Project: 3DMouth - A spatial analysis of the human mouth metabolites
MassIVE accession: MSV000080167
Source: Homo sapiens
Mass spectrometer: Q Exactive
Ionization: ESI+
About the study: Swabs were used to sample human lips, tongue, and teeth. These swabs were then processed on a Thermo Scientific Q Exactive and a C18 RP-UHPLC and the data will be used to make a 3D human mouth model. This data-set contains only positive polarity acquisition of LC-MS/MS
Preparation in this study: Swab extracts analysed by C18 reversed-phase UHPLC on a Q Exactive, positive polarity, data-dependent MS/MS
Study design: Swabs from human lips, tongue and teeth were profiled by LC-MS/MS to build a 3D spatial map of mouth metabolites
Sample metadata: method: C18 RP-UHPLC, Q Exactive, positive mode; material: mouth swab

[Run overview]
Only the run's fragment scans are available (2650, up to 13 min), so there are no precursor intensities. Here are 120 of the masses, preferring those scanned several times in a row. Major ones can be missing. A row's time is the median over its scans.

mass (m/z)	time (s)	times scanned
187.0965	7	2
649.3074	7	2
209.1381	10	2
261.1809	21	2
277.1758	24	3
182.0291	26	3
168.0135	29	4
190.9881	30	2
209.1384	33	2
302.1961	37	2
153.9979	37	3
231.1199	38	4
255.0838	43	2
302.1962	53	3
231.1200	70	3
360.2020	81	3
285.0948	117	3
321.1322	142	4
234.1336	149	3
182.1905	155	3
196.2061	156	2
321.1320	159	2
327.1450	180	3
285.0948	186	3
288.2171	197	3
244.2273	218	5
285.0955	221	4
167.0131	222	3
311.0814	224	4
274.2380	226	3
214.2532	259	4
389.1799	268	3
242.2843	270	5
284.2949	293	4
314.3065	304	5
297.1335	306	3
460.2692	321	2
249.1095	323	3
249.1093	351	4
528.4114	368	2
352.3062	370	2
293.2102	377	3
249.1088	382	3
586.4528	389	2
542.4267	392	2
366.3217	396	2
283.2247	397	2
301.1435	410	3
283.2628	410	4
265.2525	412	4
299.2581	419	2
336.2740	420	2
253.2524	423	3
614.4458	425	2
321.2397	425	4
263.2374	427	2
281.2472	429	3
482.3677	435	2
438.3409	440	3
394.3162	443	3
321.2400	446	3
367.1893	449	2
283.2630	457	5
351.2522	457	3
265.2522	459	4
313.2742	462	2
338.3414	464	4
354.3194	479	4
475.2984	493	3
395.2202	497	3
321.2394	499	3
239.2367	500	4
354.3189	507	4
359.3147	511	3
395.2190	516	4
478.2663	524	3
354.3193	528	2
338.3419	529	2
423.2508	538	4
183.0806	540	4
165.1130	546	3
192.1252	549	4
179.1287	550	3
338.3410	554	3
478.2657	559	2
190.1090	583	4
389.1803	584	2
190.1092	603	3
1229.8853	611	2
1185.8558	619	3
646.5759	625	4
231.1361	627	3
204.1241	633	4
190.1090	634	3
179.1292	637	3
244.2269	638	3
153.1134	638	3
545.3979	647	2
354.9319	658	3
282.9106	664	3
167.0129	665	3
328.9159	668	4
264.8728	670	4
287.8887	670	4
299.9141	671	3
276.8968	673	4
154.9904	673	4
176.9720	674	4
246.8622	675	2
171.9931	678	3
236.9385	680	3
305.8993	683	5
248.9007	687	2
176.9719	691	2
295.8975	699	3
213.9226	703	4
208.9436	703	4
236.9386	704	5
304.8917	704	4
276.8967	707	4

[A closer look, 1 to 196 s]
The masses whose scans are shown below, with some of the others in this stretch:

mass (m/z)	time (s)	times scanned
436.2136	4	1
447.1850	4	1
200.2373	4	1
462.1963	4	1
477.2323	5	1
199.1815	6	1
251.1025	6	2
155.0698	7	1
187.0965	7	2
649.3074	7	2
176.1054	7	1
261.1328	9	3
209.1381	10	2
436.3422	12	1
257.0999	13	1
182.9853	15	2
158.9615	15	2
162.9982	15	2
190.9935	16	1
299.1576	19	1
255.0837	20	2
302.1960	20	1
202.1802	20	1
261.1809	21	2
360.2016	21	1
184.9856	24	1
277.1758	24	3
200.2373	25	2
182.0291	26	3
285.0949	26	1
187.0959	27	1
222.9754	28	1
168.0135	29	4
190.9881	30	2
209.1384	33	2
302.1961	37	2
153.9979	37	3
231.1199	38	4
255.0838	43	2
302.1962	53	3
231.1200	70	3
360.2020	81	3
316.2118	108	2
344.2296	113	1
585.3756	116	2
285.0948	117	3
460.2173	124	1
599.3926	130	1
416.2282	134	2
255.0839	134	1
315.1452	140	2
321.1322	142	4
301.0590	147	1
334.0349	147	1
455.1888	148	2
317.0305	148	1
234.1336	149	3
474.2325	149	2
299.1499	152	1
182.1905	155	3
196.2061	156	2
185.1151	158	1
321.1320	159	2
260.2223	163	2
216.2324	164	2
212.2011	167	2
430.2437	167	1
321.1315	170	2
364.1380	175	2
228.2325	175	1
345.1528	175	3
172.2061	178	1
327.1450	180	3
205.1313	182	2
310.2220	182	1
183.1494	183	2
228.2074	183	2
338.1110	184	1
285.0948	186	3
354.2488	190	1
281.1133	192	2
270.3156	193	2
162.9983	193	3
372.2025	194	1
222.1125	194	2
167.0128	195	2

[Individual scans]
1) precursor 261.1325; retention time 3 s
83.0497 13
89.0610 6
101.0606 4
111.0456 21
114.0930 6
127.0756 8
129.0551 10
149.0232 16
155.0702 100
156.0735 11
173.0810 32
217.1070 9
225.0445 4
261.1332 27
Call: Reads as magnesium adduct ion (MgC12H19N3O2+).

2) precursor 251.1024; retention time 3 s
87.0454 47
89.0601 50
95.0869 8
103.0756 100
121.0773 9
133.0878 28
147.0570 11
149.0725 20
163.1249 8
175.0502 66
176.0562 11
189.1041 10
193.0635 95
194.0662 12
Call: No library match. Tentative formulas, best first: C12H15N2O4+ 0.31. Fragments with one fitting formula: 95.0869 C7H11+, 89.0601 C4H9O2+, 87.0454 C4H7O2+. Possible markers: 89.0601 (polyethylene glycol unit).

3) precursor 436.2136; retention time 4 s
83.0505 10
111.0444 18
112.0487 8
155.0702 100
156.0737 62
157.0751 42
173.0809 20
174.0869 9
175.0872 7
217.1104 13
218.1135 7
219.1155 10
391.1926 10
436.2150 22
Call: Reads as magnesium adduct ion (MgC16H34N3O9+).

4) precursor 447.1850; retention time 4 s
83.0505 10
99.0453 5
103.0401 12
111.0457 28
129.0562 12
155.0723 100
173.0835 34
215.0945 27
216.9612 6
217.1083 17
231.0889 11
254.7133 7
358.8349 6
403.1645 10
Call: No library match. Formula: undetermined. Fragments with one fitting formula: 111.0457 C6H7O2+, 83.0505 C5H7O+.

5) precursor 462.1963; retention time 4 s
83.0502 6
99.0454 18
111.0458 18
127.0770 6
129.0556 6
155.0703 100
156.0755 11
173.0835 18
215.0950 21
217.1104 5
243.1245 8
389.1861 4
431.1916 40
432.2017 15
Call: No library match. Tentative formulas, best first: C18H33NNaO11+ 0.18. Fragments with one fitting formula: 127.0770 C7H11O2+, 111.0458 C6H7O2+.

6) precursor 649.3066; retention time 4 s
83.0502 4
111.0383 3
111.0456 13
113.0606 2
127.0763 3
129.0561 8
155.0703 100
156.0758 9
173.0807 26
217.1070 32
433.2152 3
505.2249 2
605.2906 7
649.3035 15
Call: Tentative composition C30H49O15+.
Assigned peaks:
- 111.0456 C6H7O2+
- 129.0561 C6H9O3+
- 155.0703 C8H11O3+
- 173.0807 C8H13O4+
- 217.1070 C10H17O5+
- 649.3035 C30H49O15+ precursor
Chance of each structure for C30H48O15 [M+H]+:
- O=C1CCCCC(=O)OCCOCCOC(=O)CCCCC(=O)OCCOCCOC(=O)CCCCC(=O)OCCOCCO1 (in silico) 0.22
- other 0.78

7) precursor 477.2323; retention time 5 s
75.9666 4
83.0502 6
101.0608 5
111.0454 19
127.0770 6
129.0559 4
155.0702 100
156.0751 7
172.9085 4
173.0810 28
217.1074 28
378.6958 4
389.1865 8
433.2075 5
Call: Ion C22H37O11+, likely [M+H]+ of C22H36O11; structure open.
Assigned peaks:
- 83.0502 C5H7O+
- 101.0608 C5H9O2+
- 111.0454 C6H7O2+
- 127.0770 C7H11O2+
- 155.0702 C8H11O3+
- 173.0810 C8H13O4+
- 217.1074 C10H17O5+
- 433.2075 C20H33O10+
Chance of each structure for C22H36O11 [M+H]+:
- O=C1CCCCC(=O)OCCOCCOC(=O)CCCCC(=O)OCCOCCOCCO1 (in silico) 0.20
- other 0.80

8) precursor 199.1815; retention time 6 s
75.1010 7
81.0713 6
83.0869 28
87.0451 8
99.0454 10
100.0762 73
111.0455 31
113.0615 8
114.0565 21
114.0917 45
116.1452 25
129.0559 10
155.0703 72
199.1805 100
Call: Tentative composition C11H23N2O+. This scan alone may not settle the call.
Assigned peaks:
- 81.0713 C6H9+
- 83.0869 C6H11+
- 100.0762 C5H10NO+
- 114.0917 C6H12NO+
- 116.1452 C7H18N+
- 199.1805 C11H23N2O+ precursor

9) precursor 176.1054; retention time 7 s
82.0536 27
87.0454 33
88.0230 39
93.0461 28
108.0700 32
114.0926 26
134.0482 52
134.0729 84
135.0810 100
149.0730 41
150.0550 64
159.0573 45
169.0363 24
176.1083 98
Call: Tentative composition C11H14NO+. Much of the strong signal is not assigned to this ion.

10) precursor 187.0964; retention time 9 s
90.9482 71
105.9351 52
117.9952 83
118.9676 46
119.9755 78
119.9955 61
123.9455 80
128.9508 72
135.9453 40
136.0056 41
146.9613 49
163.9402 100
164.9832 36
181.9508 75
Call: Reads as inorganic or metal-containing ion.

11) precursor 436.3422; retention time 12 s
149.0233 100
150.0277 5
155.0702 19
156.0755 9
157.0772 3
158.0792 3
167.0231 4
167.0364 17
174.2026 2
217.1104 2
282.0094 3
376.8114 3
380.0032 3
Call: Ion C26H46NO4+, likely [M+NH4]+ of C26H42O4; structure open. Class: Benzene and substituted derivatives. This scan alone may not settle the call.
Assigned peaks:
- 149.0233 C8H5O3+
- 155.0702 C8H11O3+
Chance of each structure for C26H42O4 [M+NH4]+:
- Dinonyl phthalate, CCCCCCCCCOC(=O)c1ccccc1C(=O)OCCCCCCCCC 0.07
- dinonan-2-yl benzene-1,3-dicarboxylate, CCCCCCCC(C)OC(=O)c1cccc(C(=O)OC(C)CCCCCCC)c1 0.03
- other 0.90

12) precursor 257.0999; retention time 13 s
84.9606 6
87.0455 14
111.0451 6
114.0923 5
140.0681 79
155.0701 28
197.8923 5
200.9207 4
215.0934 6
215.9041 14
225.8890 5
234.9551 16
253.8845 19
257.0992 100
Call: The ion is C10H18NaO6+. Another ion of the same compound would help confirm this.

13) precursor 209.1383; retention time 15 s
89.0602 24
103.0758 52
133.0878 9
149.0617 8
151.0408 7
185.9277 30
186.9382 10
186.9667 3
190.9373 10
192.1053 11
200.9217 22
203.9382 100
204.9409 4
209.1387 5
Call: The ion is C9H21O5+. Much of the strong signal is not assigned to this ion.

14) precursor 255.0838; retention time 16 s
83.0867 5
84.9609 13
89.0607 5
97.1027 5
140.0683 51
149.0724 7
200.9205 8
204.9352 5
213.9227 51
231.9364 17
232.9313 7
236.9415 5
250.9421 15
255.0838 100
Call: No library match. Formula: undetermined. Fragments with one fitting formula: 97.1027 C7H13+, 89.0607 C4H9O2+, 83.0867 C6H11+.

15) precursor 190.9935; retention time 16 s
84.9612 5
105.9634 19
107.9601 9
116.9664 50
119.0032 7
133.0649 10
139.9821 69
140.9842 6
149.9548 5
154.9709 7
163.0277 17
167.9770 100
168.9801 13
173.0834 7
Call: Reads as inorganic or metal-containing ion.

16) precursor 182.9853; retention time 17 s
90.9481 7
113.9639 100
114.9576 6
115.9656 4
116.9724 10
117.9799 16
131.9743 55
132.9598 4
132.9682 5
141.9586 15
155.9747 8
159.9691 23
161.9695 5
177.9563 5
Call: Reads as inorganic or metal-containing ion.

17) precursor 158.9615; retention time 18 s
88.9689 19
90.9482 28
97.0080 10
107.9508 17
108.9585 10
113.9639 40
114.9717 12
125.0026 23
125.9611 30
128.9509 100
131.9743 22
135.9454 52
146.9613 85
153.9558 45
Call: Reads as salt cluster ion.

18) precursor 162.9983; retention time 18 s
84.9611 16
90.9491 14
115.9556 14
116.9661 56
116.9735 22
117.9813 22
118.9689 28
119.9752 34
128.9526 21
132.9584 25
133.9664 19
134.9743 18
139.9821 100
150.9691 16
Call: Reads as inorganic or metal-containing ion. This scan alone may not settle the call.

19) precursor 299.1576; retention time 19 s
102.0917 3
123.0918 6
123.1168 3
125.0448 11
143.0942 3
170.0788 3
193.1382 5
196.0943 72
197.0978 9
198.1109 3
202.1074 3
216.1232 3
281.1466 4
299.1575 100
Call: Ion C12H24N2NaO5+, likely [M+Na]+ of C12H24N2O5; structure open. Another ion of the same compound would help confirm this.
Assigned peaks:
- 123.0918 C7H11N2+
- 123.1168 C9H15+
- 125.0448 C3H9O5+
- 170.0788 C6H13NNaO3+
- 196.0943 C8H15NNaO3+
- 198.1109 C8H17NNaO3+
- 281.1466 C12H22N2NaO4+
- 299.1575 C12H24N2NaO5+ precursor

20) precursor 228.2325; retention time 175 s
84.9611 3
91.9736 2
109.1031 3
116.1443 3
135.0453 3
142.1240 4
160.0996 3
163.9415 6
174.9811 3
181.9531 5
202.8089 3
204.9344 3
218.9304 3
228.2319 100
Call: The ion is C14H30NO+. This scan alone may not settle the call.

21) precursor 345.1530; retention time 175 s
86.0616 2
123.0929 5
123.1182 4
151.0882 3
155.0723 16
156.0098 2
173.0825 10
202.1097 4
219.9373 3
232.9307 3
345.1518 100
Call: Possibly a dimer of the ion at 173.0825. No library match. Formula: undetermined. Fragments with one fitting formula: 123.1182 C9H15+, 123.0929 C7H11N2+, 86.0616 C4H8NO+.

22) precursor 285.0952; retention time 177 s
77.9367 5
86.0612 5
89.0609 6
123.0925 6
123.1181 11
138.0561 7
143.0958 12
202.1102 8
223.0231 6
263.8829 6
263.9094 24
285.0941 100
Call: Tentative composition C11H18NaO7+. Another ion of the same compound would help confirm this.

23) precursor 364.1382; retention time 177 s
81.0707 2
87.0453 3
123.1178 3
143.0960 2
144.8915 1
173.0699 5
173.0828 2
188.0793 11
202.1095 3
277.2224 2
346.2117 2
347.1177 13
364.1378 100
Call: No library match. Formula: undetermined. Fragments with one fitting formula: 123.1178 C9H15+, 87.0453 C4H7O2+, 81.0707 C6H9+.

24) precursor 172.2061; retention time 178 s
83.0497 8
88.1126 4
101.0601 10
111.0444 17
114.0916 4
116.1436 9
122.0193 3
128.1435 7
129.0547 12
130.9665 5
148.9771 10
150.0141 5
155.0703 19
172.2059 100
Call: Tentative composition C11H26N+. The call may need more than this one scan.

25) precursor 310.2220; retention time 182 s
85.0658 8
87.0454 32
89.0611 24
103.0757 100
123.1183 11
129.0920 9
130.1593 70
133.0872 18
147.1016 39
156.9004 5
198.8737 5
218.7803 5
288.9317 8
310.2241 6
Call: The ion is C14H32NO6+. This scan alone may not settle the call.
Assigned peaks:
- 85.0658 C5H9O+
- 87.0454 C4H7O2+
- 89.0611 C4H9O2+
- 103.0757 C5H11O2+
- 123.1183 C9H15+
- 129.0920 C7H13O2+
- 133.0872 C6H13O3+
- 147.1016 C7H15O3+
- 310.2241 C14H32NO6+ precursor

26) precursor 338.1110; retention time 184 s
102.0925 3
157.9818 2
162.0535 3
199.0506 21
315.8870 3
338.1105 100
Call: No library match. Tentative formulas, best first: C13H24NO5S2+ 0.23.

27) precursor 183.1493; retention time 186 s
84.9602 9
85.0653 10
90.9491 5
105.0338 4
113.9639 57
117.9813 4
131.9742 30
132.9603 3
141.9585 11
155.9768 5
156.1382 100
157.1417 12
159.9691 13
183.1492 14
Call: The ion is C10H19N2O+. This scan alone may not settle the call.

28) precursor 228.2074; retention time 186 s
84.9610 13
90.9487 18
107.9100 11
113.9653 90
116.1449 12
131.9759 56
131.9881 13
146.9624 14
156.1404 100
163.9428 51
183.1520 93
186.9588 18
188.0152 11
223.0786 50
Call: Tentative composition C12H26N3O+. This scan alone may not settle the call.

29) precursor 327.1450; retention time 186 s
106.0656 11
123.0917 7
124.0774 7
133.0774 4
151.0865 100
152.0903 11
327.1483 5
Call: Tentative composition C16H23O7+. Another ion of the same compound would help confirm this. Much of the strong signal is not assigned to this ion.

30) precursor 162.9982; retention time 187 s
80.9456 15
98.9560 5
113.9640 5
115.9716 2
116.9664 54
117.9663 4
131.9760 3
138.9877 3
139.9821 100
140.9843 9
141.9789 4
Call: Reads as inorganic or metal-containing ion.

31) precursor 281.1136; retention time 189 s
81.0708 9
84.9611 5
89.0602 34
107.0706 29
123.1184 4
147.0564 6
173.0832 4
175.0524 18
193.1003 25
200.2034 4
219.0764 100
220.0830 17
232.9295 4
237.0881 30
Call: The ion is C13H17N2O5+. Class: Benzene and substituted derivatives. This scan alone may not settle the call.
Assigned peaks:
- 81.0708 C6H9+
- 89.0602 C4H9O2+
- 107.0706 C4H11O3+
- 123.1184 C9H15+
- 147.0564 C8H7N2O+
- 175.0524 C9H7N2O2+
- 219.0764 C11H11N2O3+
- 237.0881 C11H13N2O4+
Chance of each structure:
- Cc1ccc(NC(=O)OCCO)cc1NC(=O)OCCO as [M+H-H2O]+ 0.27
- C=COC(=O)Nc1cc(NC(=O)OCCO)ccc1C as [M+H]+ (in silico) 0.03
- other 0.70

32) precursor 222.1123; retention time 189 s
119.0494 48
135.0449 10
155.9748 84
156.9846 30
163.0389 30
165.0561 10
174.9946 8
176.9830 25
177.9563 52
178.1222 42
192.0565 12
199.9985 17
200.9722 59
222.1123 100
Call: The ion is C12H16NO3+. Much of the strong signal is not assigned to this ion.

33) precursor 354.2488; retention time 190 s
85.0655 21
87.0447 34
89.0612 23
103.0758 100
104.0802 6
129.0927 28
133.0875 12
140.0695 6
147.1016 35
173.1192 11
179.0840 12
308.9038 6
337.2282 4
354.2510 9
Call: Ion C16H36NO7+, likely [M+NH4]+ of C16H32O7; structure open. Class: Organooxygen compounds.
Assigned peaks:
- 85.0655 C5H9O+
- 87.0447 C4H7O2+
- 89.0612 C4H9O2+
- 103.0758 C5H11O2+
- 129.0927 C7H13O2+
- 133.0875 C6H13O3+
- 147.1016 C7H15O3+
- 173.1192 C9H17O3+
- 354.2510 C16H36NO7+ precursor

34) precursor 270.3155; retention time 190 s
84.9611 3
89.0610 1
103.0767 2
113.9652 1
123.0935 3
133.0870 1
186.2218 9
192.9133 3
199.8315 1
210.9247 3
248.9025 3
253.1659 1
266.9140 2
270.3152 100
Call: Tentative composition C18H40N+. This scan alone may not settle the call.

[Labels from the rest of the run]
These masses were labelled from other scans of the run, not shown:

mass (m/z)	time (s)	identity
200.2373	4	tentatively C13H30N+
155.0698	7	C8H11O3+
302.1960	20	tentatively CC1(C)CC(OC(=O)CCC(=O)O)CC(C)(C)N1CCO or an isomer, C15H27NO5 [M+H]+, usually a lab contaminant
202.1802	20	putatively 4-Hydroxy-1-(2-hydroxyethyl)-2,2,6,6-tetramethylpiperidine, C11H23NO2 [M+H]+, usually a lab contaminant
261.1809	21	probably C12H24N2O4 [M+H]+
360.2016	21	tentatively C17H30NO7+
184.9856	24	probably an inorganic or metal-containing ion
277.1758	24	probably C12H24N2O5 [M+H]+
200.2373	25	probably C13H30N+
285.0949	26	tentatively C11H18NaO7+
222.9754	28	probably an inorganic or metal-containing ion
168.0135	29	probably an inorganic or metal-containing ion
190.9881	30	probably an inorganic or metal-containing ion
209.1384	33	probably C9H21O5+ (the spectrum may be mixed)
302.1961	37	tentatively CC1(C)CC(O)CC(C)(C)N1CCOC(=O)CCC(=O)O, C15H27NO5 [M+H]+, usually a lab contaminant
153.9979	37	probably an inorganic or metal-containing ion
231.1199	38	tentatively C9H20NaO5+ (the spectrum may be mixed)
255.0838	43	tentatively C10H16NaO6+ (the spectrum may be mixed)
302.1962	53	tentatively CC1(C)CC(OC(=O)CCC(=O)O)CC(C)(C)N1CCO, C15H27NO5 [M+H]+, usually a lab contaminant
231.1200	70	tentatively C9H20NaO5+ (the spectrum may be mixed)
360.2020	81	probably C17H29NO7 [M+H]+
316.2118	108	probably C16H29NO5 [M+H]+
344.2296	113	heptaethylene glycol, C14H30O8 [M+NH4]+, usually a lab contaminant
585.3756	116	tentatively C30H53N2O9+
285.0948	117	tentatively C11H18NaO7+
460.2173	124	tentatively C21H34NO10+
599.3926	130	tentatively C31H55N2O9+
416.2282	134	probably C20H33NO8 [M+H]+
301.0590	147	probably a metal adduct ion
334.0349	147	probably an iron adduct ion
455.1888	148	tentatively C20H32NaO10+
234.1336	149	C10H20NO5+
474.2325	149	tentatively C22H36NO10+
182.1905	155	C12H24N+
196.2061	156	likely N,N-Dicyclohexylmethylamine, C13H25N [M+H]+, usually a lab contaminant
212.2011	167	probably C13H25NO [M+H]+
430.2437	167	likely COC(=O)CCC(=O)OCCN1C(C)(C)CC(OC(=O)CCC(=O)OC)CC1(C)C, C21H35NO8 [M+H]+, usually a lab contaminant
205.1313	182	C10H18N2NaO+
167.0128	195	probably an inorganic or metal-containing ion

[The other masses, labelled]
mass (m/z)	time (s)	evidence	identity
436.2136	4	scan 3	probably a magnesium adduct ion
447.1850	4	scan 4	no label
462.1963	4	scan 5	no label
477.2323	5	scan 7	probably C22H36O11 [M+H]+
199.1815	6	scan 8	tentatively C11H23N2O+
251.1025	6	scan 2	no label
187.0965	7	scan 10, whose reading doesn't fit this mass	no label
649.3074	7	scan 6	tentatively C30H49O15+
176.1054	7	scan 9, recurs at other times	tentatively C11H14NO+ (the spectrum may be mixed) (perhaps background, or a peak's tail)
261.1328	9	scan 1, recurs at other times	probably a magnesium adduct ion (perhaps background, or a peak's tail)
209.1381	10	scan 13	probably C9H21O5+ (the spectrum may be mixed)
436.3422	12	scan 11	probably C26H42O4 [M+NH4]+
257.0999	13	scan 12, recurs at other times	probably C10H18NaO6+ (perhaps background, or a peak's tail)
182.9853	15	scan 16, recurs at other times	probably an inorganic or metal-containing ion (perhaps background, or a peak's tail)
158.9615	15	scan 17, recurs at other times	probably a salt cluster ion (perhaps background, or a peak's tail)
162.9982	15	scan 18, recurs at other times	probably an inorganic or metal-containing ion (perhaps background, or a peak's tail)
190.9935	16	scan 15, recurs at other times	probably an inorganic or metal-containing ion (perhaps background, or a peak's tail)
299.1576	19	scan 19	probably C12H24N2O5 [M+Na]+
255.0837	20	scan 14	no label
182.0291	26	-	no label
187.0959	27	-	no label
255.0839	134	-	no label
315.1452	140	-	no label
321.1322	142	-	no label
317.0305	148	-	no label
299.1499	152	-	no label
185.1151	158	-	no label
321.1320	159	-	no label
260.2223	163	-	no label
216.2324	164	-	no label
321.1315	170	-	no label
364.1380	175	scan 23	no label
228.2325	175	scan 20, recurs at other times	probably C14H30NO+ (perhaps background, or a peak's tail)
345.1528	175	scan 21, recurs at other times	no label (perhaps background, or a peak's tail)
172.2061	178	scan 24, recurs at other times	tentatively C11H26N+ (perhaps background, or a peak's tail)
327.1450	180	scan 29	tentatively C16H23O7+ (the spectrum may be mixed)
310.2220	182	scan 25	probably C14H32NO6+
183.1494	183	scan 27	probably C10H19N2O+
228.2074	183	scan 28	tentatively C12H26N3O+
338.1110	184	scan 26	no label
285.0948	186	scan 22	tentatively C11H18NaO7+
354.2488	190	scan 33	probably C16H32O7 [M+NH4]+
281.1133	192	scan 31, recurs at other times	probably C13H17N2O5+ (perhaps background, or a peak's tail)
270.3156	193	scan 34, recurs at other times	tentatively C18H40N+ (perhaps background, or a peak's tail)
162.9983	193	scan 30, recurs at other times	probably an inorganic or metal-containing ion (perhaps background, or a peak's tail)
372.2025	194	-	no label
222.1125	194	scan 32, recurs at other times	probably C12H16NO3+ (the spectrum may be mixed) (perhaps background, or a peak's tail)